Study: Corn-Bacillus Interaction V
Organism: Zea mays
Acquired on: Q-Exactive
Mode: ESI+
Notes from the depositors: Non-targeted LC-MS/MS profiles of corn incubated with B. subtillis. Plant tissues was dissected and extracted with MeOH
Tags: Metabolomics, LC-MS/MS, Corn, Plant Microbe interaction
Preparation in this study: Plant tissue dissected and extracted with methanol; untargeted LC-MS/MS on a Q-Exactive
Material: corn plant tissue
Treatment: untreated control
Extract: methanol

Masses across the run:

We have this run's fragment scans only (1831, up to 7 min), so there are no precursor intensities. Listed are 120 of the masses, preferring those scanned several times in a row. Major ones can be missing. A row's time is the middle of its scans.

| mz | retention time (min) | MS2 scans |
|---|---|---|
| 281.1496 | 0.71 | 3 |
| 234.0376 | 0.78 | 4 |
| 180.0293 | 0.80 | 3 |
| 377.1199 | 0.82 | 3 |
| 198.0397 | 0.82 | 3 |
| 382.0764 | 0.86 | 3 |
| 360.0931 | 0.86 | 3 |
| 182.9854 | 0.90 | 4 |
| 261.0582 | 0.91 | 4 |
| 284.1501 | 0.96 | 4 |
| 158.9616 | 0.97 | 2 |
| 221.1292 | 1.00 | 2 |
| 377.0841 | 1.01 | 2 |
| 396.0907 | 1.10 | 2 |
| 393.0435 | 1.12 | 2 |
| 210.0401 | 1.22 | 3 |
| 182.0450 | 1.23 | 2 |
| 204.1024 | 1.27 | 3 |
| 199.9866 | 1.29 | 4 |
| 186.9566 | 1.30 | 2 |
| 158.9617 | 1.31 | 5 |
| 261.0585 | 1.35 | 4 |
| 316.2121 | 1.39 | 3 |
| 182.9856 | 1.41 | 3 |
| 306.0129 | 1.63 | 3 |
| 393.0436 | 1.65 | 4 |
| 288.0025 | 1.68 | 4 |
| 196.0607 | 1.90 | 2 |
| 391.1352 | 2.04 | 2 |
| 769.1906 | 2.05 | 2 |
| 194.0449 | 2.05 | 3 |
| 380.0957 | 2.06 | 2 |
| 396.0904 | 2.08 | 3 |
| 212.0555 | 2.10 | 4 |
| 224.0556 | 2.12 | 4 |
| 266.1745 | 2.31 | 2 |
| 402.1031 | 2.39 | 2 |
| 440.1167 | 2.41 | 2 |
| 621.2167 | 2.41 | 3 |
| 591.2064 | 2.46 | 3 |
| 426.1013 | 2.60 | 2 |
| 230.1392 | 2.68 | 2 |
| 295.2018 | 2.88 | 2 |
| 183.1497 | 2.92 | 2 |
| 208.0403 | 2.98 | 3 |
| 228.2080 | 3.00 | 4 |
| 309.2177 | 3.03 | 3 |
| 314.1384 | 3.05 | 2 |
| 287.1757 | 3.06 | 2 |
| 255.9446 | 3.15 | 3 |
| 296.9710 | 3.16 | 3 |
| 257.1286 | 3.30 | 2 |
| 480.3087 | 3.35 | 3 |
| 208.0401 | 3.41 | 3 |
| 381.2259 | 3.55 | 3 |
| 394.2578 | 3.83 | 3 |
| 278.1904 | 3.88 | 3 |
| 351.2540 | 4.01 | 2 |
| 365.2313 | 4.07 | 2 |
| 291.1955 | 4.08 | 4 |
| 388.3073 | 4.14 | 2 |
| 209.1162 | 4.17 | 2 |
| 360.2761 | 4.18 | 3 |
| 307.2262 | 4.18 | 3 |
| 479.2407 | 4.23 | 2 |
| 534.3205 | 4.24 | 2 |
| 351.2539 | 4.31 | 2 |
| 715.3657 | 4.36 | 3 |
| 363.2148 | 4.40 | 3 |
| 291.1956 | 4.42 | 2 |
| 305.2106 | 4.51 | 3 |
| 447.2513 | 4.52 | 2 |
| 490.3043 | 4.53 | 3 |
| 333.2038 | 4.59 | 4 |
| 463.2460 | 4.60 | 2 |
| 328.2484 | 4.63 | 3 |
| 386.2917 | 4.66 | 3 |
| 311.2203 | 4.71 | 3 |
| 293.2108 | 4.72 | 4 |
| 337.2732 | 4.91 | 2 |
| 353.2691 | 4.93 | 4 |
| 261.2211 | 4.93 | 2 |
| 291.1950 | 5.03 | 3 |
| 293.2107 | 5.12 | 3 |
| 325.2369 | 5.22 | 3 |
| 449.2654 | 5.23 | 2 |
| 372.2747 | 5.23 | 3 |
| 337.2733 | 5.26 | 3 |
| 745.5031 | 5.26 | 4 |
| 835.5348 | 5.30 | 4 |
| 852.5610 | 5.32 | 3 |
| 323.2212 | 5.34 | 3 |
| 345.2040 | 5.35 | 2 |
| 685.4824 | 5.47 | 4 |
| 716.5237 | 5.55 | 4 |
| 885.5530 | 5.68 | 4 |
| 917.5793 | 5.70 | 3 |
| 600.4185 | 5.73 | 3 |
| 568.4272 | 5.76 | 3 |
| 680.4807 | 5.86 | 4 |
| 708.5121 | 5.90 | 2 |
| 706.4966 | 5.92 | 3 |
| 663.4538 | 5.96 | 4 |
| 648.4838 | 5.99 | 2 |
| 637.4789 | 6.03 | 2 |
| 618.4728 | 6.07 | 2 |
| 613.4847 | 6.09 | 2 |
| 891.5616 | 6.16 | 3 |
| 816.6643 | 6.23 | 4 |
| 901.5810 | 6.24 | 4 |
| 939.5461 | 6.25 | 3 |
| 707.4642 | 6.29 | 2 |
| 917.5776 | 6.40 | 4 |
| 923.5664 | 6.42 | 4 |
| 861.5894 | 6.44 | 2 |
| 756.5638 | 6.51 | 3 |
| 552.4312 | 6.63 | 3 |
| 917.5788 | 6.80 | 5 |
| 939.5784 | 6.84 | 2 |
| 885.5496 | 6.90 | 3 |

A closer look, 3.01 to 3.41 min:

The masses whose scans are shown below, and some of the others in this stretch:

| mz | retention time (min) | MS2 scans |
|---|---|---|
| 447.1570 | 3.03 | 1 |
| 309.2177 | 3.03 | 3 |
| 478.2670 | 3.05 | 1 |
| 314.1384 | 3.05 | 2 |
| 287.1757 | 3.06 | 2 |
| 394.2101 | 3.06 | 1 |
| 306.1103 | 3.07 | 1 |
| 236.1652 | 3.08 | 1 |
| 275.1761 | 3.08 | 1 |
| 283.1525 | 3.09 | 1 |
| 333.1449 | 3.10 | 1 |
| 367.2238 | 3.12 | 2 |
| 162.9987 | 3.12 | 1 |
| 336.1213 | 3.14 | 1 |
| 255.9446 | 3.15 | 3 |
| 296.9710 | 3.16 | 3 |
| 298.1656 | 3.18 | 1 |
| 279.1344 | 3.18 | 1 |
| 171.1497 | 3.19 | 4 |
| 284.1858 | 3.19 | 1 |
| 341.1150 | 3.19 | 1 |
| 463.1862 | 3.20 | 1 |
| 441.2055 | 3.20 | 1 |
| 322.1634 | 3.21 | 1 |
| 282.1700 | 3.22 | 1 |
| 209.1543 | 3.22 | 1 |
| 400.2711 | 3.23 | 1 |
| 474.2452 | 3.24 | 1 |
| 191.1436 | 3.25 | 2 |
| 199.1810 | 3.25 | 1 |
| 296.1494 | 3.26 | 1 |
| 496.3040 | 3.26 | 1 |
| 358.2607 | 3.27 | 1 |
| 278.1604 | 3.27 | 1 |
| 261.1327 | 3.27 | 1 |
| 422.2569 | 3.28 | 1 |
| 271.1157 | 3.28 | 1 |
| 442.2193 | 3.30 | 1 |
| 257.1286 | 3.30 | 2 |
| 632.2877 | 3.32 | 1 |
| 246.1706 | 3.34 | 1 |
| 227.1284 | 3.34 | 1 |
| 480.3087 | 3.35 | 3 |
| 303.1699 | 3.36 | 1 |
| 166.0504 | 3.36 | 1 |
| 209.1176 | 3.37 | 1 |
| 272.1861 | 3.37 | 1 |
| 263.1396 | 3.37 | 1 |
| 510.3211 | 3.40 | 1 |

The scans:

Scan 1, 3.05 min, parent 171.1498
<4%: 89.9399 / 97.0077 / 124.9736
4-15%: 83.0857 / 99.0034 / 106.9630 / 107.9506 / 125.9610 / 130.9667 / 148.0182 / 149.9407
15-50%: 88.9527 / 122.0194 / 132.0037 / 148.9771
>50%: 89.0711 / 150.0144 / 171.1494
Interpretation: Tentative composition C9H19N2O+. The call may need more than this one scan. Much of the strong signal is not assigned to this ion.

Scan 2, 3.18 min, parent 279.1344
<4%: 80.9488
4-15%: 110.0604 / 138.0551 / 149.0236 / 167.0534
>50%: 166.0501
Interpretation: Tentative formulas, best first: C14H19N2O4+ 0.36.

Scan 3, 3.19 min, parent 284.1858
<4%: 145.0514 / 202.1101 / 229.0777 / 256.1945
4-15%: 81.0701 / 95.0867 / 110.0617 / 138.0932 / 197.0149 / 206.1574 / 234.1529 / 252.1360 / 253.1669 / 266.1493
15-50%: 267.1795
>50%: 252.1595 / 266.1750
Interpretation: Mass differences fit H2O to 266.1750, CH4O to 252.1595. Tentative formulas, best first: C15H26NO4+ 0.95. Top candidate: [M+H]+ of C15H25NO4. Assuming C15H26NO4+: assigned ions: 266.1750 C15H24NO3+, 252.1595 C14H22NO3+, 95.0867 C7H11+, 81.0701 C6H9+.

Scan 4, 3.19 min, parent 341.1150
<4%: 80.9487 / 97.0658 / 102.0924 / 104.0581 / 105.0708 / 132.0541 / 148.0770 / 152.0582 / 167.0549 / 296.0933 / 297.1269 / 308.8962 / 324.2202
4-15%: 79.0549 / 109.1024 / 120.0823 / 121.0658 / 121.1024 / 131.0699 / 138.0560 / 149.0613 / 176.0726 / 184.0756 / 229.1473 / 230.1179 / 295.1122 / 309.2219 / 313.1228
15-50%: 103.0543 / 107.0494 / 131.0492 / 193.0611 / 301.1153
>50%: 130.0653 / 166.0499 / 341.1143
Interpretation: Tentative composition C18H17N2O5+.
Peaks:
  79.0549 C6H7+
  97.0658 C6H9O+
  103.0543 C8H7+
  105.0708 C8H9+
  107.0494 C7H7O+
  121.0658 C8H9O+
  130.0653 C9H8N+
  131.0492 C9H7O+
  138.0560 C7H8NO2+
  148.0770 C9H10NO+
  166.0499 C8H8NO3+
  184.0756 C12H10NO+
  193.0611 C9H9N2O3+
  341.1143 C18H17N2O5+ (precursor)

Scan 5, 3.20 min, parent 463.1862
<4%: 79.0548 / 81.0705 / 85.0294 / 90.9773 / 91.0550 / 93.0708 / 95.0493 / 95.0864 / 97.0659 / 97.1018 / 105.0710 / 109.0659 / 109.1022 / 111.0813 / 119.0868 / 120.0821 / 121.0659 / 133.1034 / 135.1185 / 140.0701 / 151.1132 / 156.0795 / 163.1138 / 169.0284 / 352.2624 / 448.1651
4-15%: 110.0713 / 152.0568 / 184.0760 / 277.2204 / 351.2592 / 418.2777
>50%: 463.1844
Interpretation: Fragments with one fitting formula: 121.0659 C8H9O+, 120.0821 C8H10N+, 119.0868 C9H11+, 111.0813 C7H11O+, 109.1022 C8H13+, 109.0659 C7H9O+, 105.0710 C8H9+, 97.1018 C7H13+, 97.0659 C6H9O+, 95.0864 C7H11+, 93.0708 C7H9+, 91.0550 C7H7+, 85.0294 C4H5O2+, 81.0705 C6H9+, 79.0548 C6H7+. Commonly read as 91.0550 (benzyl or tropylium), though other structures fit.

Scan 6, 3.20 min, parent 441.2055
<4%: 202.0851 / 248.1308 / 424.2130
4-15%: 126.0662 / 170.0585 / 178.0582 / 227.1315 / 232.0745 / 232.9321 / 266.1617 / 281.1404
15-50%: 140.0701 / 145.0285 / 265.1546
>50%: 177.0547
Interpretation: Formula C24H28N2O6, ion [M+H]+. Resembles Diferuloyl putrescine (COc1cc(C=CC(=O)NCCCCNC(=O)C=Cc2ccc(O)c(OC)c2)ccc1O) but not peak for peak; possibly an isomer. (Benzenoids > Phenols).
Peaks:
  145.0285 C9H5O2+
  177.0547 C10H9O3+
  265.1546 C14H21N2O3+

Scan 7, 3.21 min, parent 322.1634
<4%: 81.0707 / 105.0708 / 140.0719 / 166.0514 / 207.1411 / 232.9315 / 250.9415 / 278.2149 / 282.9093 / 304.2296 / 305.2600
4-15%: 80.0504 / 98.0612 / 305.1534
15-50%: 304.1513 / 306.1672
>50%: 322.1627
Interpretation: Tentative composition C15H25NNaO5+.

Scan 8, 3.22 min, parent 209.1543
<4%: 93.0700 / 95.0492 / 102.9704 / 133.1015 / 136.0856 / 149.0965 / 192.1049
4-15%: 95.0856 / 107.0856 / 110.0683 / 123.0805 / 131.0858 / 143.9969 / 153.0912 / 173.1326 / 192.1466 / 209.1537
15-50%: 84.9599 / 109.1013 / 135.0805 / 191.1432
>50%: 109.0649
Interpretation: Ion C13H21O2+, likely [M+H]+ of C13H20O2; structure open.
Peaks:
  95.0856 C7H11+
  107.0856 C8H11+
  109.0649 C7H9O+
  109.1013 C8H13+
  123.0805 C8H11O+ loss of C5H10O
  131.0858 C10H11+
  135.0805 C9H11O+ loss of C4H10O
  153.0912 C9H13O2+ loss of C4H8
  173.1326 C13H17+ loss of 2 H2O
  191.1432 C13H19O+ loss of H2O
  209.1537 C13H21O2+ (precursor)

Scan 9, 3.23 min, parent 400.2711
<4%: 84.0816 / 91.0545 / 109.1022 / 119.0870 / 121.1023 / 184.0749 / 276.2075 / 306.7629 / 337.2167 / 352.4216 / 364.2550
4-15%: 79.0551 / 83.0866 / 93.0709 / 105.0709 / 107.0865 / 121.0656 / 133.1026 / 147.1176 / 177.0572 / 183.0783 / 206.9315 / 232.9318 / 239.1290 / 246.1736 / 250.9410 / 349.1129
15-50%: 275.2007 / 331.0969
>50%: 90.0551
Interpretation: Tentative composition C21H38NO6+. This scan alone may not settle the call.
Peaks:
  79.0551 C6H7+
  83.0866 C6H11+
  90.0551 C3H8NO2+
  93.0709 C7H9+
  105.0709 C8H9+
  107.0865 C8H11+
  121.0656 C8H9O+
  147.1176 C11H15+
  239.1290 C13H19O4+
  275.2007 C18H27O2+

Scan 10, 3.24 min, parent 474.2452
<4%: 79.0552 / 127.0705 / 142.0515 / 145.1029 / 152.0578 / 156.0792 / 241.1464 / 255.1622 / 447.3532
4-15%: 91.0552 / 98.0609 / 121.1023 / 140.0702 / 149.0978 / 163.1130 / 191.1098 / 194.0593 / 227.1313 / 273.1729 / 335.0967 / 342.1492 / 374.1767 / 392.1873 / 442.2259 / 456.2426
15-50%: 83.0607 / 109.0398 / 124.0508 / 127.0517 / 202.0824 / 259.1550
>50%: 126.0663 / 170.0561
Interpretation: Fragments with one fitting formula: 163.1130 C11H15O+, 98.0609 C5H8NO+, 91.0552 C7H7+, 83.0607 C4H7N2+.

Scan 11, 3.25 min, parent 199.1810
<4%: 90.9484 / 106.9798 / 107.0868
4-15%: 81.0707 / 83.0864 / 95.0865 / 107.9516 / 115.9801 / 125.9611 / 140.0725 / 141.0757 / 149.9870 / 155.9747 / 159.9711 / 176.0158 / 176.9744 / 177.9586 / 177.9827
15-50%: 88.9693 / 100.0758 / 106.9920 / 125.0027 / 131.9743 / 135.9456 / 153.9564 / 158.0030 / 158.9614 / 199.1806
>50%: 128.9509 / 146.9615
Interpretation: Tentative composition C11H23N2O+. The call may need more than this one scan. Much of the strong signal is not assigned to this ion.

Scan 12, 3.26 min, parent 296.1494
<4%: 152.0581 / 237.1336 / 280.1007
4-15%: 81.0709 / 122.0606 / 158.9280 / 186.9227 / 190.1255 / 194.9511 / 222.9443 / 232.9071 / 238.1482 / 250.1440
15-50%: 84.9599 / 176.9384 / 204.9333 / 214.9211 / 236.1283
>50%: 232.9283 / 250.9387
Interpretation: Ion formula C15H22NO5+; adduct and structure open. This scan alone may not settle the call. Much of the strong signal is not assigned to this ion.

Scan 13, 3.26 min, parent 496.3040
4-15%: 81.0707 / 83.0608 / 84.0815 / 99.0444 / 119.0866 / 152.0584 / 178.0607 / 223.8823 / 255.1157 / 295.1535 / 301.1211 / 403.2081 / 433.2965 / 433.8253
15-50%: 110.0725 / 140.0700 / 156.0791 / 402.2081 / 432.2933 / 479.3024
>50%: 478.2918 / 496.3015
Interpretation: Ion C23H47NO8P+, likely [M+H]+ of C23H46NO8P; structure open. Likely class: Glycerophospholipids. This scan alone may not settle the call.
Peaks:
  81.0707 C6H9+
  84.0815 C5H10N+
  99.0444 C5H7O2+
  119.0866 C9H11+
  140.0700 C7H10NO2+
  156.0791 C4H15NO3P+
  478.2918 C23H45NO7P+ loss of H2O
  496.3015 C23H47NO8P+ (precursor)

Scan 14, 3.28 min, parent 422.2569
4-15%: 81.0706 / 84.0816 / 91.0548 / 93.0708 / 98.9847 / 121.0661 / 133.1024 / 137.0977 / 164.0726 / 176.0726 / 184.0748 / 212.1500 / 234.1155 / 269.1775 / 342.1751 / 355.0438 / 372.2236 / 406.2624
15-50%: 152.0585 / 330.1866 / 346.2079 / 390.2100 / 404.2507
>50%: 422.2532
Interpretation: Tentative composition C23H36NO6+. This scan alone may not settle the call.

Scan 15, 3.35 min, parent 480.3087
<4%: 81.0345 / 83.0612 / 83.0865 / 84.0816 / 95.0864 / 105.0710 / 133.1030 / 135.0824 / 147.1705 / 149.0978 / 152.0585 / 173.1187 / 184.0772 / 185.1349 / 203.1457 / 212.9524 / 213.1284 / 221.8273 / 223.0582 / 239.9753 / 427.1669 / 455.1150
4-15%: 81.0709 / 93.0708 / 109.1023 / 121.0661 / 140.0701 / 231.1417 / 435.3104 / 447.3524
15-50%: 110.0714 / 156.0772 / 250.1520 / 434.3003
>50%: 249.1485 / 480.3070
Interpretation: Tentative composition C25H42N3O6+.
Candidates for C25H41N3O6 [M+H]+, with the chance of each:
  CC(C)(CCCCCC(=O)CCCCCC(C)(C)C(=O)NC(Cc1cnc[nH]1)C(=O)O)C(=O)O (in silico), p=0.12
  none of these, p=0.88
Peaks:
  81.0709 C6H9+
  83.0612 C4H7N2+
  83.0865 C6H11+
  84.0816 C5H10N+
  93.0708 C7H9+
  95.0864 C7H11+
  105.0710 C8H9+
  109.1023 C8H13+
  110.0714 C5H8N3+
  121.0661 C8H9O+
  140.0701 C7H10NO2+
  156.0772 C6H10N3O2+
  184.0772 C12H10NO+
  213.1284 C15H17O+
  249.1485 C15H21O3+
  434.3003 C24H40N3O4+ loss of CH2O2
  480.3070 C25H42N3O6+ (precursor)

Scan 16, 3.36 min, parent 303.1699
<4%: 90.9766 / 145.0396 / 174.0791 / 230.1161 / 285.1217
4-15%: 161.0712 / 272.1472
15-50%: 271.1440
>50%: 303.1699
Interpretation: Mass differences fit CH4O to 271.1440. Tentative formulas, best first: C17H23N2O3+ 0.66. Top candidate: [M+H]+ of C17H22N2O3. Assuming C17H23N2O3+: assigned ions: 271.1440 C16H19N2O2+, 161.0712 C9H9N2O+, 145.0396 C8H5N2O+.

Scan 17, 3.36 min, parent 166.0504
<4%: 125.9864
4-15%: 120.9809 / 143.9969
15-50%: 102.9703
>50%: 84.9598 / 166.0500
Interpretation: Probably not a sample metabolite as such: calcium adduct ion, CaC2H12N3O3+.

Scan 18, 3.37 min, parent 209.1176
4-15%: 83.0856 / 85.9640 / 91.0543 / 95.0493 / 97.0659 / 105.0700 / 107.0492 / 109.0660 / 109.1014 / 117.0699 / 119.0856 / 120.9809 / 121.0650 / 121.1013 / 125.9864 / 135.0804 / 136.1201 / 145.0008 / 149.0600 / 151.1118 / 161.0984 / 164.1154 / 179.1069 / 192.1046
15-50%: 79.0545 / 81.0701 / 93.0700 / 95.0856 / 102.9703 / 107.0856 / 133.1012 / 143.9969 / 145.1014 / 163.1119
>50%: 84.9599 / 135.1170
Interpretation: Ion formula C12H17O3+; adduct and structure open.
Peaks:
  79.0545 C6H7+
  81.0701 C6H9+
  83.0856 C6H11+
  91.0543 C7H7+
  93.0700 C7H9+
  95.0493 C6H7O+
  95.0856 C7H11+
  97.0659 C6H9O+
  105.0700 C8H9+
  107.0492 C7H7O+
  107.0856 C8H11+
  109.0660 C7H9O+
  109.1014 C8H13+
  117.0699 C9H9+ loss of C3H8O3
  119.0856 C9H11+ loss of C3H6O3
  121.0650 C8H9O+ loss of C4H8O2
  121.1013 C9H13+ loss of C3H4O3
  133.1012 C10H13+ loss of C2H4O3
  135.0804 C9H11O+ loss of C3H6O2
  135.1170 C10H15+ loss of C2H2O3
  145.1014 C11H13+ loss of CH2O2 + H2O
  149.0600 C9H9O2+ loss of C3H8O
  151.1118 C10H15O+ loss of C2H2O2
  163.1119 C11H15O+ loss of CH2O2
  179.1069 C11H15O2+ loss of CH2O

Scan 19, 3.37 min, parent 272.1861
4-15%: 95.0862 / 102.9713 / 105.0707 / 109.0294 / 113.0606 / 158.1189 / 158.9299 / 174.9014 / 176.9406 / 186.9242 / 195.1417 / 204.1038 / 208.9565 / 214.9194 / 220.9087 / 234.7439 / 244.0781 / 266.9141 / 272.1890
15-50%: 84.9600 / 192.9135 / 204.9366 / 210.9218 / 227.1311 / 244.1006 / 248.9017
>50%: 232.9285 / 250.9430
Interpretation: Tentative composition C14H26NO4+. Much of the strong signal is not assigned to this ion.

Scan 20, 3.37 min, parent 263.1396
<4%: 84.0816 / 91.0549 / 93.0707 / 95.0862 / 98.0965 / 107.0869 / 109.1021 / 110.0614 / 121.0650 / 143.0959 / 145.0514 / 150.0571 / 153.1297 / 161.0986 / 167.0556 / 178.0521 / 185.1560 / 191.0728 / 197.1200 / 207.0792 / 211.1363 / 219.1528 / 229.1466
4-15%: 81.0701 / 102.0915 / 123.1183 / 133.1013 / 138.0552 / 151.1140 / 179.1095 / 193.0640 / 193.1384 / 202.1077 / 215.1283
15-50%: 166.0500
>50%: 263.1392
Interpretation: Tentative composition C14H19N2O3+. This scan alone may not settle the call.
Candidates for C14H18N2O3 [M+H]+, with the chance of each:
  Methohexital, C=CCC1(C(C)C#CCC)C(=O)NC(=O)N(C)C1=O, p=0.35
  none of these, p=0.65
Peaks:
  81.0701 C6H9+
  84.0816 C5H10N+
  93.0707 C7H9+
  95.0862 C7H11+
  98.0965 C6H12N+
  102.0915 C5H12NO+
  110.0614 C6H8NO+
  121.0650 C8H9O+
  133.1013 C10H13+
  138.0552 C7H8NO2+
  145.0514 C9H7NO+•
  166.0500 C8H8NO3+ loss of C6H11N
  263.1392 C14H19N2O3+ (precursor)

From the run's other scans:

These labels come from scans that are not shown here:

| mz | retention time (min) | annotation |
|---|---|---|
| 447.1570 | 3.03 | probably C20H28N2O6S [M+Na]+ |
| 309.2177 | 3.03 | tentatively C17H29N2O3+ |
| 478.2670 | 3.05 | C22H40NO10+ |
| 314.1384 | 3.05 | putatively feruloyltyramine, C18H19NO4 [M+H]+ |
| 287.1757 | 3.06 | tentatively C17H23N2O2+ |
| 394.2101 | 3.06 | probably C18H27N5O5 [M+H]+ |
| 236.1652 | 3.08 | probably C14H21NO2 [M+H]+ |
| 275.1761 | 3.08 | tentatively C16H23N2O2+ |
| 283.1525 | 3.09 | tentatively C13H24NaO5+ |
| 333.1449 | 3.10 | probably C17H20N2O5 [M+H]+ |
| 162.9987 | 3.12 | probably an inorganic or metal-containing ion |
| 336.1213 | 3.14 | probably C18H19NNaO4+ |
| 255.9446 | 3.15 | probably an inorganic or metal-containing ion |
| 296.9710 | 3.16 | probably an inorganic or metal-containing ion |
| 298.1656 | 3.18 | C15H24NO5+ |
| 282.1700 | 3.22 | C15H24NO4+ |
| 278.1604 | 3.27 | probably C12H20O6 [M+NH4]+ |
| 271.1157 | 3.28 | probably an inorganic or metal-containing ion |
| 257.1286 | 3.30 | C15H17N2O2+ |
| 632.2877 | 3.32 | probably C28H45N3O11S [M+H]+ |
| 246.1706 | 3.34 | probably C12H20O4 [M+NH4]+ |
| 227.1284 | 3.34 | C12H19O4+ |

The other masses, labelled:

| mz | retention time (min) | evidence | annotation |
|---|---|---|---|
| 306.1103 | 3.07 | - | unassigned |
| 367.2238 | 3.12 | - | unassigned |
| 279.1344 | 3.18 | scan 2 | unassigned |
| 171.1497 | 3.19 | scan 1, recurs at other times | tentatively C9H19N2O+ (the spectrum may be mixed) (perhaps background, or a peak's tail) |
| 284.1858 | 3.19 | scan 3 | unassigned |
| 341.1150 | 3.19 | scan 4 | tentatively C18H17N2O5+ |
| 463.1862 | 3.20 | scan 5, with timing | probably [M+Na]+ of the molecule that gives 441.2055 (tentatively Diferuloyl putrescine or an isomer) |
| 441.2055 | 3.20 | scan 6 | tentatively Diferuloyl putrescine or an isomer, C24H28N2O6 [M+H]+ |
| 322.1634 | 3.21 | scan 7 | tentatively C15H25NNaO5+ |
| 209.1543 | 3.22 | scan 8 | probably C13H20O2 [M+H]+ |
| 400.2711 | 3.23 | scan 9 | tentatively C21H38NO6+ |
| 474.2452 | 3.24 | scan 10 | unassigned |
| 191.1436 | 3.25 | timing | probably [M+H-H2O]+ of the molecule that gives 209.1543 (C13H20O2) |
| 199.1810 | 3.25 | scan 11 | tentatively C11H23N2O+ (the spectrum may be mixed) |
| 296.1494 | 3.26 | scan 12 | probably C15H22NO5+ (the spectrum may be mixed) |
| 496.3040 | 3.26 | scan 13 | probably C23H46NO8P [M+H]+ |
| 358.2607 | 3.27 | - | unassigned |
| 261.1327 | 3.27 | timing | probably [M+H]+ of the molecule that gives 278.1604 (C12H20O6) |
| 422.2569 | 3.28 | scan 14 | tentatively C23H36NO6+ |
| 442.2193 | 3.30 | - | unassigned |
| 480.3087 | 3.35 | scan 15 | tentatively C25H42N3O6+ |
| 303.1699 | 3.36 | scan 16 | unassigned |
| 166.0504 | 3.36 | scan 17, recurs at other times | probably a calcium adduct ion (perhaps background, or a peak's tail) |
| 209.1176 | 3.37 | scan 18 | C12H17O3+ |
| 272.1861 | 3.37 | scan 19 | tentatively C14H26NO4+ (the spectrum may be mixed) |
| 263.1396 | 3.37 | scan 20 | tentatively C14H19N2O3+ |
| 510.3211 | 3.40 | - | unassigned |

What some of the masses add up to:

- At 3.20 min, 2 masses probably come from one molecule, tentatively Diferuloyl putrescine or an isomer (C24H28N2O6): 441.2055 [M+H]+ and 463.1862 [M+Na]+.
- At 3.22 min, 2 masses probably come from one molecule, C13H20O2: 209.1543 [M+H]+ and 191.1436 [M+H-H2O]+.
- At 3.27 min, 2 masses probably come from one molecule, C12H20O6: 278.1604 [M+NH4]+ and 261.1327 [M+H]+.